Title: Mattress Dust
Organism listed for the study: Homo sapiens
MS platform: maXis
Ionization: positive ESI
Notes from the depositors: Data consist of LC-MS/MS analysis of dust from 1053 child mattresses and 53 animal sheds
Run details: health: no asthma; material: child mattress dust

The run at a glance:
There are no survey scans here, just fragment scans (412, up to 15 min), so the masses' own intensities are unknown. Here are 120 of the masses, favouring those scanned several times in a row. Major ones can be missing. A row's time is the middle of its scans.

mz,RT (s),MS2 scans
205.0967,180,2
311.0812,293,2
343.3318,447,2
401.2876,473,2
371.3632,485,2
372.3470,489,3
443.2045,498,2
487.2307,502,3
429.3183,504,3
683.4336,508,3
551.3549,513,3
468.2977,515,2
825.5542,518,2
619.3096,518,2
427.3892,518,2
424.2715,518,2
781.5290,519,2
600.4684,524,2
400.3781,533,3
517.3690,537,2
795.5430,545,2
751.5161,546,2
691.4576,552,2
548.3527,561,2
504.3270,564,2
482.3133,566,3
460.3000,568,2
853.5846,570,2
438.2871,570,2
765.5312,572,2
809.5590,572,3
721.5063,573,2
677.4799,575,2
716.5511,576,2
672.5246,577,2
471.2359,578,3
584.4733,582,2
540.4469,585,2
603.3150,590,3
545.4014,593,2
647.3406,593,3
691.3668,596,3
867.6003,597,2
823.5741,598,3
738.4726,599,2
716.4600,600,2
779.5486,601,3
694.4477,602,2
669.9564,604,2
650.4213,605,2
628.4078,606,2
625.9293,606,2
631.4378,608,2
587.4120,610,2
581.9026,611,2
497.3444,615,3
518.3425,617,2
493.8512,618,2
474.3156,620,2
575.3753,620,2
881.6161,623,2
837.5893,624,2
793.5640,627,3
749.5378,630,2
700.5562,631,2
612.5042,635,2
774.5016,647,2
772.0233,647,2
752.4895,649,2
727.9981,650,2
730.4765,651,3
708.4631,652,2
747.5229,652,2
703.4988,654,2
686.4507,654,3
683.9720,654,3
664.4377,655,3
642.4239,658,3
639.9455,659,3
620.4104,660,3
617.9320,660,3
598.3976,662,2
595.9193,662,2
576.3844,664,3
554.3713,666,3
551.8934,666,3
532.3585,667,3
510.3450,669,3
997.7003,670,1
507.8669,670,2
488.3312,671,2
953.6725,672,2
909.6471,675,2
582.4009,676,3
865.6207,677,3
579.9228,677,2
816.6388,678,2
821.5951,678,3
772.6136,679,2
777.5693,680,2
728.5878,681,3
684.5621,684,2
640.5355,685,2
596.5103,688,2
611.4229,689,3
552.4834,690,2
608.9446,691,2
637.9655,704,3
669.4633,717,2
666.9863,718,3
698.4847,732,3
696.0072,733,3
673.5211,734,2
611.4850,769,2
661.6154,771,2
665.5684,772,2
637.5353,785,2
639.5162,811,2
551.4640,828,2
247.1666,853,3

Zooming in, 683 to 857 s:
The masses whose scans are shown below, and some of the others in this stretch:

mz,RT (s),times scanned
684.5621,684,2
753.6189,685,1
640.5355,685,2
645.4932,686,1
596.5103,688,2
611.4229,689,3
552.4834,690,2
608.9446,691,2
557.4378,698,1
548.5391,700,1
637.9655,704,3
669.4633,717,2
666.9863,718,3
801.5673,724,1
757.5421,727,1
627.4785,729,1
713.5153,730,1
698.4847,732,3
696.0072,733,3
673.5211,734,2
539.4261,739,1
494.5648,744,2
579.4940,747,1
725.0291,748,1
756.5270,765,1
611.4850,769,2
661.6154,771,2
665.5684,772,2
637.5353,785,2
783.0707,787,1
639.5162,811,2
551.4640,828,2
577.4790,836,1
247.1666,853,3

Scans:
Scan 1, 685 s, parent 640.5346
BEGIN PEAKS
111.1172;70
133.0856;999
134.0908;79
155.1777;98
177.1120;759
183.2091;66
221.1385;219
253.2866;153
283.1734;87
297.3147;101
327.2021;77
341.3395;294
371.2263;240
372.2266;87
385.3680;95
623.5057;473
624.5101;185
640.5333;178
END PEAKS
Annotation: [M+NH4]+ of C34H70O9; a weak lead is CCCCCCCCCCCCCCCCCCOCCOCCOCCOCCOCCOCCOCCOCCO or something close to it.
Peaks:
- 111.1172 C8H15+
- 155.1777 C11H23+
- 183.2091 C13H27+
- 253.2866 C18H37+
- 283.1734 C12H27O7+
- 297.3147 C20H41O+
- 327.2021 C14H31O8+
- 341.3395 C22H45O2+
- 371.2263 C16H35O9+
- 372.2266 C15H34NO9+
- 623.5057 C34H71O9+ loss of NH3
- 640.5333 precursor

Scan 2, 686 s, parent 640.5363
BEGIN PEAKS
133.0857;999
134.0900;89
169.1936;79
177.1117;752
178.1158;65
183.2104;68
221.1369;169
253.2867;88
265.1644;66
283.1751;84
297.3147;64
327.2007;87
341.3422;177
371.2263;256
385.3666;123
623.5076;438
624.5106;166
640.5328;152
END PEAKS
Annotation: [M+NH4]+ of C34H70O9; a weak lead is CCCCCCCCCCCCCCCCCCOCCOCCOCCOCCOCCOCCOCCOCCO or something close to it.
Peaks:
- 169.1936 C12H25+
- 183.2104 C13H27+
- 253.2867 C18H37+
- 265.1644 C12H25O6+
- 283.1751 C12H27O7+
- 297.3147 C20H41O+
- 327.2007 C14H31O8+
- 341.3422 C22H45O2+
- 371.2263 C16H35O9+
- 623.5076 C34H71O9+ loss of NH3
- 640.5328 precursor

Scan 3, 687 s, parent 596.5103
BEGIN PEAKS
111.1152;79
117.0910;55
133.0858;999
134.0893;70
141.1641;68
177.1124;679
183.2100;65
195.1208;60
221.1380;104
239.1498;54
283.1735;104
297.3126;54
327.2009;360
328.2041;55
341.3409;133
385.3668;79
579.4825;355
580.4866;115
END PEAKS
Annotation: [M+NH4]+ of C32H66O8; a weak lead is CCCCCCCCCCCCCCCCCCOCCOCCOCCOCCOCCOCCOCCO or something close to it. Class: Organooxygen compounds.
Peaks:
- 111.1152 C8H15+
- 117.0910 C6H13O2+
- 141.1641 C10H21+
- 183.2100 C13H27+
- 195.1208 C8H19O5+
- 239.1498 C10H23O6+
- 283.1735 C12H27O7+
- 297.3126 C20H41O+
- 327.2009 C14H31O8+
- 579.4825 C32H67O8+ loss of NH3

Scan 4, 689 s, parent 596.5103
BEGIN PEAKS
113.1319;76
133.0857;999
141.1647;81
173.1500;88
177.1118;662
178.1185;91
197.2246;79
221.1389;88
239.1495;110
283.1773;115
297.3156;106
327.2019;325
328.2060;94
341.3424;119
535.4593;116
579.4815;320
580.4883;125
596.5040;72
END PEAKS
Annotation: [M+NH4]+ of C32H66O8; a weak lead is CCCCCCCCCCCCCCCCCCOCCOCCOCCOCCOCCOCCOCCO or something close to it. Class: Organooxygen compounds.
Peaks:
- 113.1319 C8H17+
- 141.1647 C10H21+
- 197.2246 C14H29+
- 239.1495 C10H23O6+
- 297.3156 C20H41O+
- 327.2019 C14H31O8+
- 535.4593 C30H63O7+ loss of C2H7NO
- 579.4815 C32H67O8+ loss of NH3
- 596.5040 precursor

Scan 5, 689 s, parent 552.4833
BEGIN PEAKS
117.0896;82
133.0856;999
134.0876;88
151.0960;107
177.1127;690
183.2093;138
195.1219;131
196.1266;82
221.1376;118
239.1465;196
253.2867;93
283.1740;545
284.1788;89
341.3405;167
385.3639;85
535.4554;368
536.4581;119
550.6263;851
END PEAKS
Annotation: [M+NH4]+ of C30H62O7; a weak lead is CCCCCCCCCCCCCCCCCCOCCOCCOCCOCCOCCOCCO or something close to it. Class: Organooxygen compounds.
Ranked candidates for C30H62O7 [M+NH4]+:
- CCCCCCCCCCCCCCCCCCOCCOCCOCCOCCOCCOCCO, p=41%
- none of these, p=59%
Peaks:
- 117.0896 C6H13O2+
- 151.0960 C6H15O4+
- 183.2093 C13H27+
- 195.1219 C8H19O5+
- 239.1465 C10H23O6+
- 253.2867 C18H37+
- 283.1740 C12H27O7+
- 535.4554 C30H63O7+ loss of NH3

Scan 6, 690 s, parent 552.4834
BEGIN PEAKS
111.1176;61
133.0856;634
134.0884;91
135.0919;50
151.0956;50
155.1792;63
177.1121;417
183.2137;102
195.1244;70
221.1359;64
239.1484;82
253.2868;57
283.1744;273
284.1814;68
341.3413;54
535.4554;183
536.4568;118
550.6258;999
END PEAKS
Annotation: Likely formula C30H62O7 ([M+NH4]+, ion C30H66NO7+).
Ranked candidates for C30H62O7 [M+NH4]+:
- CCCCCCCCCCCCCCCCCCOCCOCCOCCOCCOCCOCCO, p=48%
- none of these, p=52%
Peaks:
- 111.1176 C8H15+
- 151.0956 C6H15O4+
- 155.1792 C11H23+
- 195.1244 C8H19O5+
- 239.1484 C10H23O6+
- 253.2868 C18H37+
- 283.1744 C12H27O7+
- 535.4554 C30H63O7+ loss of NH3
- 536.4568 C29H62NO7+ loss of CH4

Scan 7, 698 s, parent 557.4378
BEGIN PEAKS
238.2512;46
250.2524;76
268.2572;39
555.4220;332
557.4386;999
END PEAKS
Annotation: Best ion formula, uncertain: C30H62NaO7+. This ion alone may not settle the call.

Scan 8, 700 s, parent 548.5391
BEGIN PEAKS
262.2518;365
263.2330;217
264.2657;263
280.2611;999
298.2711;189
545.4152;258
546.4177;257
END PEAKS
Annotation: Likely the lipid Cer 36:1;O2 (C36H71NO3, [M+H-H2O]+).
Peaks:
- 262.2518 C18H32N+
- 264.2657 C18H34N+
- 280.2611 C18H34NO+
- 298.2711 C18H36NO2+

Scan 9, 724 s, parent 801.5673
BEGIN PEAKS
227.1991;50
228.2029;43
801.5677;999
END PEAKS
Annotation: Likely formula C42H82O12 ([M+Na]+, ion C42H82NaO12+). This ion alone may not settle the call.
Peaks:
- 227.1991 C14H27O2+
- 801.5677 precursor

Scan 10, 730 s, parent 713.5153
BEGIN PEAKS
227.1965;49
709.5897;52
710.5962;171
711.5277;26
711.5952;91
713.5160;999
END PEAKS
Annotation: Best ion formula, uncertain: C38H74NaO10+. This ion alone may not settle the call.

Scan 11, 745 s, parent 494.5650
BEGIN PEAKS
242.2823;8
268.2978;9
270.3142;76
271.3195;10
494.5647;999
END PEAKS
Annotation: [M]+ of C34H72N; a weak lead is Dihexadecyldimethylammonium, CCCCCCCCCCCCCCCC[N+](C)(C)CCCCCCCCCCCCCCCC or something close to it. Class: Organonitrogen compounds.
Peaks:
- 242.2823 C16H36N+
- 268.2978 C18H38N+
- 270.3142 C18H40N+
- 494.5647 precursor

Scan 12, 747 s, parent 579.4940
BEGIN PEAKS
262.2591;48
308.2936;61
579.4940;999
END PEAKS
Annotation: Best ion formula, uncertain: C34H68NaO5+. This ion alone may not settle the call.

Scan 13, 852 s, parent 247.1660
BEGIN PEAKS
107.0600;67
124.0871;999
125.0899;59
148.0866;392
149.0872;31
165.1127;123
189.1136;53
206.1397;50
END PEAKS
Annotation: Best ion formula, uncertain: C12H19N6+.
Peaks:
- 107.0600 C6H7N2+
- 124.0871 C6H10N3+
- 148.0866 C8H10N3+ loss of C4H9N3
- 165.1127 C8H13N4+ loss of C4H6N2
- 189.1136 C10H13N4+ loss of C2H6N2
- 206.1397 C10H16N5+ loss of C2H3N

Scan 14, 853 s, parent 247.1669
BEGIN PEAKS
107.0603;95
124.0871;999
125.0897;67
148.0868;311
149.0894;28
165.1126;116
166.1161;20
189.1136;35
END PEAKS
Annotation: Best ion formula, uncertain: C12H19N6+.
Peaks:
- 107.0603 C6H7N2+
- 124.0871 C6H10N3+
- 148.0868 C8H10N3+ loss of C4H9N3
- 165.1126 C8H13N4+ loss of C4H6N2

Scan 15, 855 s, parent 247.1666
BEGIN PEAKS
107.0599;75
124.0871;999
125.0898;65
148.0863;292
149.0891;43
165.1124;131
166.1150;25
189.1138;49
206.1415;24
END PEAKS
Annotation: Best ion formula, uncertain: C12H19N6+.
Peaks:
- 107.0599 C6H7N2+
- 124.0871 C6H10N3+
- 148.0863 C8H10N3+ loss of C4H9N3
- 165.1124 C8H13N4+ loss of C4H6N2
- 189.1138 C10H13N4+ loss of C2H6N2

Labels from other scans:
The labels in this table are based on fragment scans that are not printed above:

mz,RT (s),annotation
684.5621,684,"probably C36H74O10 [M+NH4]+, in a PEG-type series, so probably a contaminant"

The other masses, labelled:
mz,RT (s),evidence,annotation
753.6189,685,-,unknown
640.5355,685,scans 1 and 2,"tentatively CCCCCCCCCCCCCCCCCCOCCOCCOCCOCCOCCOCCOCCOCCO or an isomer, C34H70O9 [M+NH4]+, usually a lab contaminant"
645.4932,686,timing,"probably [M+Na]+ of the molecule that gives 640.5355 (tentatively CCCCCCCCCCCCCCCCCCOCCOCCOCCOCCOCCOCCOCCOCCO or an isomer), usually a lab contaminant"
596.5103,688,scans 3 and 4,"tentatively CCCCCCCCCCCCCCCCCCOCCOCCOCCOCCOCCOCCOCCO or an isomer, C32H66O8 [M+NH4]+, usually a lab contaminant"
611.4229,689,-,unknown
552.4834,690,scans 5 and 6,"tentatively CCCCCCCCCCCCCCCCCCOCCOCCOCCOCCOCCOCCO or an isomer, C30H62O7 [M+NH4]+, usually a lab contaminant"
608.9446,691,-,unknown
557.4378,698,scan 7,tentatively C30H62NaO7+
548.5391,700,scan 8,"likely Cer 36:1;O2, C36H71NO3 [M+H-H2O]+"
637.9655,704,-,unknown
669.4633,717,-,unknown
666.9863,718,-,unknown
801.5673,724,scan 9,probably C42H82O12 [M+Na]+
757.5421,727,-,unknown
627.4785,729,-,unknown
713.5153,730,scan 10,tentatively C38H74NaO10+
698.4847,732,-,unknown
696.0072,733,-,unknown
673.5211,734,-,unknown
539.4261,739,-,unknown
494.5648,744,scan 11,"tentatively Dihexadecyldimethylammonium or an isomer, C34H72N [M]+, usually a lab contaminant"
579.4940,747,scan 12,tentatively C34H68NaO5+
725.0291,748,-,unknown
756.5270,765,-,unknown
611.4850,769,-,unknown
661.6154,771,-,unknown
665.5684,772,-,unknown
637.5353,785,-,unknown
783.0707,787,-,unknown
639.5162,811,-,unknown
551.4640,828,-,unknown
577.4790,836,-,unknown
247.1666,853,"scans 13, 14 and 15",tentatively C12H19N6+

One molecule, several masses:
- At 685 s, 2 masses probably come from one molecule, tentatively CCCCCCCCCCCCCCCCCCOCCOCCOCCOCCOCCOCCOCCOCCO or an isomer (C34H70O9), usually a lab contaminant: 640.5355 [M+NH4]+ and 645.4932 [M+Na]+.